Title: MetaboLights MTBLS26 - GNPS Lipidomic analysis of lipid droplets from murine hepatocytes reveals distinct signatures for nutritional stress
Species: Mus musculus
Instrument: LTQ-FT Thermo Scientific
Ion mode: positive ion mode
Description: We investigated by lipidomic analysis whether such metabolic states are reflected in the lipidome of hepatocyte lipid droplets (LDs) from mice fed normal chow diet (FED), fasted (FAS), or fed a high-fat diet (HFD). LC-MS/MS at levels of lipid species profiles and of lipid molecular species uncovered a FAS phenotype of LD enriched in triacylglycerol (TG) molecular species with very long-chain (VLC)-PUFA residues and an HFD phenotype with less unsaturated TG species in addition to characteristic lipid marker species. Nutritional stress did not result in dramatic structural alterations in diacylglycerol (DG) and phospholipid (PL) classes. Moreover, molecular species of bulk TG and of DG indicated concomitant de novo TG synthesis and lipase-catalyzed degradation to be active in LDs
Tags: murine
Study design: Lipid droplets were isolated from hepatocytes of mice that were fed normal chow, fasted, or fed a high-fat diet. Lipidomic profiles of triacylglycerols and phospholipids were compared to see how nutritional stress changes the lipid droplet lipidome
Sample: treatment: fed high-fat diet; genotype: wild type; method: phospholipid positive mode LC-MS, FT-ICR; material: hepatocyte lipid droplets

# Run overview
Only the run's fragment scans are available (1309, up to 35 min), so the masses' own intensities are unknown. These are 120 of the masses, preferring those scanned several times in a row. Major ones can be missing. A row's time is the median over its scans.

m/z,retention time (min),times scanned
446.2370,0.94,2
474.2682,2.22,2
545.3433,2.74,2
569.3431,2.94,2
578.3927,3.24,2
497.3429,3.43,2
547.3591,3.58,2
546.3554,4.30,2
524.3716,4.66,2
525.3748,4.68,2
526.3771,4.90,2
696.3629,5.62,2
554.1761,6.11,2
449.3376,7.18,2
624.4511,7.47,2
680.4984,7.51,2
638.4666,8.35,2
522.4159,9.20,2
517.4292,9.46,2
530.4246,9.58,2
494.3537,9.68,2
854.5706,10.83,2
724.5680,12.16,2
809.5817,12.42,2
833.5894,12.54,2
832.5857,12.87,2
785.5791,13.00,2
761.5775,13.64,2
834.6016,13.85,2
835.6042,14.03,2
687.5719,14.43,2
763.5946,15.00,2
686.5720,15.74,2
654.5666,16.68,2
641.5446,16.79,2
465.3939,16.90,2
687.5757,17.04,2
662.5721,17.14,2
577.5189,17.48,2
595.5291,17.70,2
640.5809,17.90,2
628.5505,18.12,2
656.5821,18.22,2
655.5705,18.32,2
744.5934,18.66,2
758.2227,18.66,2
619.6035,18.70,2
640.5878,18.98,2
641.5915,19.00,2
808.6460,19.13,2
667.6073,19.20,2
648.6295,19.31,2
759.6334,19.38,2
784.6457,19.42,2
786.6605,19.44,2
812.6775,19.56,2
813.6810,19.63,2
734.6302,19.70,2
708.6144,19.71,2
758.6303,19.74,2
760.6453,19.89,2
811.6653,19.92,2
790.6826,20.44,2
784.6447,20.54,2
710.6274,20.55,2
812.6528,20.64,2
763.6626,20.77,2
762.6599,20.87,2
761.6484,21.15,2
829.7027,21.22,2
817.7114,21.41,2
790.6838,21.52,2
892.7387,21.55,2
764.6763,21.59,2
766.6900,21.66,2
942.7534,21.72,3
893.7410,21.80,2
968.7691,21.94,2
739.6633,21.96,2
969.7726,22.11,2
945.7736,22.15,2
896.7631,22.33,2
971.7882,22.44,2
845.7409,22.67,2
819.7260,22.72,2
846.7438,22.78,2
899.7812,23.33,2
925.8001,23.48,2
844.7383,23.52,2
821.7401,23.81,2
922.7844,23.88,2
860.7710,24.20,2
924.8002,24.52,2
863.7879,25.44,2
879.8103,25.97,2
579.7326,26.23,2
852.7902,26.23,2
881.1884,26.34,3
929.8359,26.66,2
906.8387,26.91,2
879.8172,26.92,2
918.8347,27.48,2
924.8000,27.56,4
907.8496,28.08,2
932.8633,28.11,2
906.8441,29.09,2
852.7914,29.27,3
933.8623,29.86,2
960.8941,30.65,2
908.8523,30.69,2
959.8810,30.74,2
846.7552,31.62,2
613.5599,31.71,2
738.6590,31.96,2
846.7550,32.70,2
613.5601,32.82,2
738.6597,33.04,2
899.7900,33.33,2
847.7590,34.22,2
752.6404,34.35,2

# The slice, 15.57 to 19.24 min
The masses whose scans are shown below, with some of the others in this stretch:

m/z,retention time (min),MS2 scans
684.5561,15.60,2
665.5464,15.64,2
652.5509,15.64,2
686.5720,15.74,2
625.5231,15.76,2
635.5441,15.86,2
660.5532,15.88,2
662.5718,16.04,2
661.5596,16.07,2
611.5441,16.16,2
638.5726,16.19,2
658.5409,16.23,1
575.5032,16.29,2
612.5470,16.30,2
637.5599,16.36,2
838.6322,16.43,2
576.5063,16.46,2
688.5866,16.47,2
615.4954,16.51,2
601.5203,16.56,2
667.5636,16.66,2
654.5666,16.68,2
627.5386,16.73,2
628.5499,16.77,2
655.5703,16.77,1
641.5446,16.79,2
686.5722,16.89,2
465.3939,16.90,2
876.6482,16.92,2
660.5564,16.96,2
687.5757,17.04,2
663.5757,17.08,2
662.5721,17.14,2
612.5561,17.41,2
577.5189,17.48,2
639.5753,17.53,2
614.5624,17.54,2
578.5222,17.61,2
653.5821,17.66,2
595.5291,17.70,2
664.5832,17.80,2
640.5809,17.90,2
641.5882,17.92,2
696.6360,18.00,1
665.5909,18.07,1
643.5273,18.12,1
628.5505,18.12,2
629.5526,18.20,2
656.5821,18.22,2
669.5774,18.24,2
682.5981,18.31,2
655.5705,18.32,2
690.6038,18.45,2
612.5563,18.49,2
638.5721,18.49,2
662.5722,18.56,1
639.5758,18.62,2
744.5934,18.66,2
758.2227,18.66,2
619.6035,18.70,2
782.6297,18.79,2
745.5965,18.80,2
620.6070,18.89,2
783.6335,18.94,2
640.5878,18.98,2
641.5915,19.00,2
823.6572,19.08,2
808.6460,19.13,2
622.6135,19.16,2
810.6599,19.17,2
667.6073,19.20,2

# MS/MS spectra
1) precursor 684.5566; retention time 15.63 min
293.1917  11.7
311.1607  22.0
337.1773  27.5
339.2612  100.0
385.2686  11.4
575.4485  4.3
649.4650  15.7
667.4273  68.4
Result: Assigned ions: 337.1773 C22H25O3+, 293.1917 C21H25O+. Best ion formula, uncertain: C43H74NO5+. Much of the strong signal is not assigned to this ion.

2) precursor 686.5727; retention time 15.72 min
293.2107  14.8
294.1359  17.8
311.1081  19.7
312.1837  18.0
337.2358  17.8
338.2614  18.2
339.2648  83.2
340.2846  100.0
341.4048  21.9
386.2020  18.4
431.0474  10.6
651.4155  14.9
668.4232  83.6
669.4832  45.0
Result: Fragments: 340.2846 C20H38NO3+, 337.2358 C20H33O4+, 294.1359 C15H20NO5+. Best ion formula, uncertain: C43H76NO5+. Much of the strong signal is not assigned to this ion.

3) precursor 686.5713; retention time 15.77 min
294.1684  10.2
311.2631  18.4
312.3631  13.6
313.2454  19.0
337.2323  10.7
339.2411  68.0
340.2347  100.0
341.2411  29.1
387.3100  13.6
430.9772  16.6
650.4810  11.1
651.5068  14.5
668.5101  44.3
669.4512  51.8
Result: Assigned ions: 387.3100 C22H43O5+, 312.3631 C21H46N+, 294.1684 C16H24NO4+. Best ion formula, uncertain: C43H76NO5+. Much of the strong signal is not assigned to this ion.

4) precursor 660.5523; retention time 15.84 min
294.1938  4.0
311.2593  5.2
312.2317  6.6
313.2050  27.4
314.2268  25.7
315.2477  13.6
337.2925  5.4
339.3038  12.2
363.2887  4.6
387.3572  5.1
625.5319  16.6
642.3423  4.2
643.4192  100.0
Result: Best ion formula, uncertain: C41H74NO5+. A better scan would help confirm this. Much of the strong signal is not assigned to this ion.

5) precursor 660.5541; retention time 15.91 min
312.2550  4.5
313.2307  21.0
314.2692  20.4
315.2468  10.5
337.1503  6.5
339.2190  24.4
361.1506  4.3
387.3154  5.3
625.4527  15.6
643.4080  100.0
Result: Best ion formula, uncertain: C41H74NO5+. A better scan would help confirm this. Much of the strong signal is not assigned to this ion.

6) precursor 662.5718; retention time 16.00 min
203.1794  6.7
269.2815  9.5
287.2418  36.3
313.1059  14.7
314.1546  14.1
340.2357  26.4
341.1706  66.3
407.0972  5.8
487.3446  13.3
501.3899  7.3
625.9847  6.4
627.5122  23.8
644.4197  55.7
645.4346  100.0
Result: Fragment formulas: 269.2815 C18H37O+, 203.1794 C15H23+. Best ion formula, uncertain: C41H76NO5+. Much of the strong signal is not assigned to this ion.

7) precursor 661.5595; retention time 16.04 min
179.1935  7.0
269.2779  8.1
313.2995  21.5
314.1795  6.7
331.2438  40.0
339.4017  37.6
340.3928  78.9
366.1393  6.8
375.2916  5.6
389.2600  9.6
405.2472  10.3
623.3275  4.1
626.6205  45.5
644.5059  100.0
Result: Best ion formula, uncertain: C41H74NO5+. What was isolated is the M+1 isotope of that ion.

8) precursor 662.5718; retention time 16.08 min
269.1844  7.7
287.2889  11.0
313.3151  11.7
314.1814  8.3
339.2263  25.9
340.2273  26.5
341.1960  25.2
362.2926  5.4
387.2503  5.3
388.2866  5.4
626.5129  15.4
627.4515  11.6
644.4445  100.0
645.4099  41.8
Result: Best ion formula, uncertain: C41H76NO5+. A better scan would help confirm this. Much of the strong signal is not assigned to this ion.

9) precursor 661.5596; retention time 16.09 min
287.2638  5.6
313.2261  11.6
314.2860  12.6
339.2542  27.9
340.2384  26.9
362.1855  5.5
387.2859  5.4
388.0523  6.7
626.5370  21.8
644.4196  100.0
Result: Best ion formula, uncertain: C41H74NO5+. What was isolated is the M+1 isotope of that ion.

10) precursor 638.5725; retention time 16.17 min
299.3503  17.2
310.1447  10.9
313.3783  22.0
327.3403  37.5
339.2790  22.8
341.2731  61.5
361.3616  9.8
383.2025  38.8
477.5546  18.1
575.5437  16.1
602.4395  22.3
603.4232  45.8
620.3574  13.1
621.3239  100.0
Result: Best ion formula, uncertain: C39H76NO5+. A better scan would help confirm this. Much of the strong signal is not assigned to this ion.

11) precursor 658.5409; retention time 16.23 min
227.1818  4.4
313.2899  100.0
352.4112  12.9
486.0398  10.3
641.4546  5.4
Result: Best ion formula, uncertain: C39H73NNaO5+. Another ion of the same compound would help confirm this.

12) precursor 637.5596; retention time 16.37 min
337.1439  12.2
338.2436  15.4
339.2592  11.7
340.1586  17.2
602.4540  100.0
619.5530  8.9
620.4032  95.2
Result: Best ion formula, uncertain: C39H74NO5+. What was isolated is the M+1 isotope of that ion.

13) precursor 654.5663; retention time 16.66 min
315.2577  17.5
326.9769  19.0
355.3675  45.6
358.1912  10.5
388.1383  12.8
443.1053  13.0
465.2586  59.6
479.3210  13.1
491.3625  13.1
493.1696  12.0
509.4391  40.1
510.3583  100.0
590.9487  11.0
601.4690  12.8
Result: Best ion formula, uncertain: C39H76NO6+. A better scan would help confirm this. Much of the strong signal is not assigned to this ion.

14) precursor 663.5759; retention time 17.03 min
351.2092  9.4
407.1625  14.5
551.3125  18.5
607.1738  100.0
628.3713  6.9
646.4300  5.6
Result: Best ion formula, uncertain: C41H76NO5+. What was isolated is the M+1 isotope of that ion.

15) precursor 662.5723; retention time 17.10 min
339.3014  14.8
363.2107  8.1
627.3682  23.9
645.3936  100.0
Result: Best ion formula, uncertain: C41H76NO5+. Much of the strong signal is not assigned to this ion.

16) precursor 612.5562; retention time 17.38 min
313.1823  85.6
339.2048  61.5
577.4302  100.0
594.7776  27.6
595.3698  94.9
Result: Best ion formula, uncertain: C37H74NO5+. A better scan would help confirm this. Much of the strong signal is not assigned to this ion.

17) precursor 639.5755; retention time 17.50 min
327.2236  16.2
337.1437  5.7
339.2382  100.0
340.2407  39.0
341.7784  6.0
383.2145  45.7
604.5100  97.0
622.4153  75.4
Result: Best ion formula, uncertain: C39H76NO5+. What was isolated is the M+1 isotope of that ion.

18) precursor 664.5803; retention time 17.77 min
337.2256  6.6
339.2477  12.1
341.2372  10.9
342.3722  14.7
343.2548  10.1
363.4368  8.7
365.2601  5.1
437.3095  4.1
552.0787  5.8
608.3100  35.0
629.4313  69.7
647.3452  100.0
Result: Best ion formula, uncertain: C41H76NO5+. What was isolated is the M+2 isotope of that ion.

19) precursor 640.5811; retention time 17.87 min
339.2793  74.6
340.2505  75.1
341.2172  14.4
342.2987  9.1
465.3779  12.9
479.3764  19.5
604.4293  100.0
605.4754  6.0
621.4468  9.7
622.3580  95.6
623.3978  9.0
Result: Best ion formula, uncertain: C39H78NO5+. A better scan would help confirm this. Much of the strong signal is not assigned to this ion.

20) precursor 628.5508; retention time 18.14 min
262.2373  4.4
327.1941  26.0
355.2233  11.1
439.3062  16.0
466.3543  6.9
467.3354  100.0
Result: Best ion formula, uncertain: C37H74NO6+. A better scan would help confirm this. Much of the strong signal is not assigned to this ion.

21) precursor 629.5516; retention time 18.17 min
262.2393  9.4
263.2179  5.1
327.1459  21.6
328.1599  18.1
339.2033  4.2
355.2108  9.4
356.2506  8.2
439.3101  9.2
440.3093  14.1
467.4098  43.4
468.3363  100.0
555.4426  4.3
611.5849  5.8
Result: Best ion formula, uncertain: C37H74NO6+. What was isolated is the M+1 isotope of that ion.

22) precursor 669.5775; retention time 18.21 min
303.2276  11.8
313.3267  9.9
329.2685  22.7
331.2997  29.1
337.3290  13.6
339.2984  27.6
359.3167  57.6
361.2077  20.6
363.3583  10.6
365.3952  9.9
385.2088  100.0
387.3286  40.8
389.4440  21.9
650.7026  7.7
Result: Best ion formula, uncertain: C39H77N2O6+. Another ion of the same compound would help confirm this. Much of the strong signal is not assigned to this ion.

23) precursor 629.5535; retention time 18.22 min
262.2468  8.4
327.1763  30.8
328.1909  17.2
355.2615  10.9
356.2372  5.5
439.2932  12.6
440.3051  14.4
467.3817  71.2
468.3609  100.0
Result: Best ion formula, uncertain: C37H74NO6+. What was isolated is the M+1 isotope of that ion.

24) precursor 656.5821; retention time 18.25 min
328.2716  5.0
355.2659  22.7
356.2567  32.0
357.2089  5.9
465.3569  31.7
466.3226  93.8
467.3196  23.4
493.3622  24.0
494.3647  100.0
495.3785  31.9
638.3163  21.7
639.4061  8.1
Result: Best ion formula, uncertain: C39H78NO6+. A better scan would help confirm this. Much of the strong signal is not assigned to this ion.

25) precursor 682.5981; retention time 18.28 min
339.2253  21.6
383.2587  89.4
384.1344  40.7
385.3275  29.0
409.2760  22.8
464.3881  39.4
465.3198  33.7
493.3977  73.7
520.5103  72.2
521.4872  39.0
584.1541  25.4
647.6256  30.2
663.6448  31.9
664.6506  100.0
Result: Best ion formula, uncertain: C41H80NO6+. A better scan would help confirm this. Much of the strong signal is not assigned to this ion.

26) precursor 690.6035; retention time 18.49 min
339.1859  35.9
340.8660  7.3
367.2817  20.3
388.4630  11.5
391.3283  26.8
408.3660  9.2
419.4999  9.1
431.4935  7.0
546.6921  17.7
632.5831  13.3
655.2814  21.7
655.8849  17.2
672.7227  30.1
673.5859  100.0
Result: Best ion formula, uncertain: C43H80NO5+.

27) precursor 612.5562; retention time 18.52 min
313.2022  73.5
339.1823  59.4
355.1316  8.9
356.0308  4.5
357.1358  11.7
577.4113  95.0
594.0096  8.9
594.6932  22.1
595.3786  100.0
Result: Best ion formula, uncertain: C37H74NO5+. A better scan would help confirm this. Much of the strong signal is not assigned to this ion.

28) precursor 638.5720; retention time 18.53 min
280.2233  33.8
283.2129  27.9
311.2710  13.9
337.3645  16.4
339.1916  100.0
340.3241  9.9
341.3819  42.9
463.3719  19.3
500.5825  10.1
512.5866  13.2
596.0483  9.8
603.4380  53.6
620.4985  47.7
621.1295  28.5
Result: Fragments: 340.3241 C21H42NO2+, 311.2710 C23H35+. Best ion formula, uncertain: C39H76NO5+. Much of the strong signal is not assigned to this ion.

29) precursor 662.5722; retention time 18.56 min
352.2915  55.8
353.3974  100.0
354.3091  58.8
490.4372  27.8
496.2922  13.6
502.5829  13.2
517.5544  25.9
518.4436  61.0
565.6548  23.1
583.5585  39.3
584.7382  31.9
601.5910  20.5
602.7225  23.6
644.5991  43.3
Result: Best ion formula, uncertain: C39H77NNaO5+. Another ion of the same compound would help confirm this. Much of the strong signal is not assigned to this ion.

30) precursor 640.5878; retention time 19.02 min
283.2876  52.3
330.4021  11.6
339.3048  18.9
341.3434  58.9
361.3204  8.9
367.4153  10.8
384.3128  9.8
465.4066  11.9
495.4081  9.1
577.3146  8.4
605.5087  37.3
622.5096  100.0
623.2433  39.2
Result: Assigned ions: 384.3128 C22H42NO4+, 341.3434 C22H45O2+, 339.3048 C25H39+. Best ion formula, uncertain: C39H78NO5+. Much of the strong signal is not assigned to this ion.

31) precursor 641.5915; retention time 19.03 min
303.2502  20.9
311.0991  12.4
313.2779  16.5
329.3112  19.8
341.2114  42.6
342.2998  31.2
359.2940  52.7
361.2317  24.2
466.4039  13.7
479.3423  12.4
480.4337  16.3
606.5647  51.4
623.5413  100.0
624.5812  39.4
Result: Best ion formula, uncertain: C39H78NO5+. What was isolated is the M+1 isotope of that ion.

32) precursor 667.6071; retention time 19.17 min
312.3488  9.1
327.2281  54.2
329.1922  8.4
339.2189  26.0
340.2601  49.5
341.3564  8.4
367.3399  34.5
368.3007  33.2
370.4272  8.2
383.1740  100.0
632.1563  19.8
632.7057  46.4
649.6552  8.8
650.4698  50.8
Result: Best ion formula, uncertain: C41H80NO5+. What was isolated is the M+1 isotope of that ion.

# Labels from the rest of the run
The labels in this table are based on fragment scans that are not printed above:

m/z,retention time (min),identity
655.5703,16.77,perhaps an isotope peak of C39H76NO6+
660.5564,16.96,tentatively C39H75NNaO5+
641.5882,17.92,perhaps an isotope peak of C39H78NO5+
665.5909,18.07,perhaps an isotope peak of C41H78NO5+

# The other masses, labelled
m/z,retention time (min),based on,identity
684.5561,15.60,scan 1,tentatively C43H74NO5+ (the spectrum may be mixed)
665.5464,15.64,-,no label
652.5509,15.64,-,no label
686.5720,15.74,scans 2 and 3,tentatively C43H76NO5+ (the spectrum may be mixed)
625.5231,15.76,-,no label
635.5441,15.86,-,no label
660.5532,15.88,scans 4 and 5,tentatively C41H74NO5+ (the spectrum may be mixed)
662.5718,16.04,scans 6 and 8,tentatively C41H76NO5+ (the spectrum may be mixed)
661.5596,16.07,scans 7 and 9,perhaps an isotope peak of C41H74NO5+
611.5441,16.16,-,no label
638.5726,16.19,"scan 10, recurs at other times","tentatively C39H76NO5+ (the spectrum may be mixed) (perhaps background, or a peak's tail)"
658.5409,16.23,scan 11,tentatively C39H73NNaO5+
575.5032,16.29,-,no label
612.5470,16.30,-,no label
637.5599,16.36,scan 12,perhaps an isotope peak of C39H74NO5+
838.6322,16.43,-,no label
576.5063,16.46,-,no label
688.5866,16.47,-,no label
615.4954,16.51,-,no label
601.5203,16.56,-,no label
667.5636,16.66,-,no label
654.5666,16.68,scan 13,tentatively C39H76NO6+ (the spectrum may be mixed)
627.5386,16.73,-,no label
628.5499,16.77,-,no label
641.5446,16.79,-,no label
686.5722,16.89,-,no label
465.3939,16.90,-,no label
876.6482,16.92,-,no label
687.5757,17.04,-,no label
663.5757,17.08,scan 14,perhaps an isotope peak of C41H76NO5+
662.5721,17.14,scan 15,tentatively C41H76NO5+ (the spectrum may be mixed)
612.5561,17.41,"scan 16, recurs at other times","tentatively C37H74NO5+ (the spectrum may be mixed) (perhaps background, or a peak's tail)"
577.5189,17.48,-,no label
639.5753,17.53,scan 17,perhaps an isotope peak of C39H76NO5+
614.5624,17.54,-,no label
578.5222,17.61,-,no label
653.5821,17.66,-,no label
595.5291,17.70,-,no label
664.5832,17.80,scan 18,perhaps an isotope peak of C41H76NO5+
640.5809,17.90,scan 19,tentatively C39H78NO5+ (the spectrum may be mixed)
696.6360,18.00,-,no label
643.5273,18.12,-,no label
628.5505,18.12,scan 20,tentatively C37H74NO6+ (the spectrum may be mixed)
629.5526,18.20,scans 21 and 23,perhaps an isotope peak of C37H74NO6+
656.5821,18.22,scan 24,tentatively C39H78NO6+ (the spectrum may be mixed)
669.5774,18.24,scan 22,tentatively C39H77N2O6+ (the spectrum may be mixed)
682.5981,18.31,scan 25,tentatively C41H80NO6+ (the spectrum may be mixed)
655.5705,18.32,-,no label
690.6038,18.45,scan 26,tentatively C43H80NO5+
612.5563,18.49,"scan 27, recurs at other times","tentatively C37H74NO5+ (the spectrum may be mixed) (perhaps background, or a peak's tail)"
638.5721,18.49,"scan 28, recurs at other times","tentatively C39H76NO5+ (the spectrum may be mixed) (perhaps background, or a peak's tail)"
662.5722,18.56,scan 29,tentatively C39H77NNaO5+ (the spectrum may be mixed)
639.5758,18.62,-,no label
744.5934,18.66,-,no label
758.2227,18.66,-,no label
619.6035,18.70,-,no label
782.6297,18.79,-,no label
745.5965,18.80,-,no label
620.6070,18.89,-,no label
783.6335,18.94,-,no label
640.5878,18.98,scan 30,tentatively C39H78NO5+ (the spectrum may be mixed)
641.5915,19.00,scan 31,perhaps an isotope peak of C39H78NO5+
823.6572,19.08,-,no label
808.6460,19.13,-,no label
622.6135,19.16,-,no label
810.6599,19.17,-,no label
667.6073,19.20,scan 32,perhaps an isotope peak of C41H80NO5+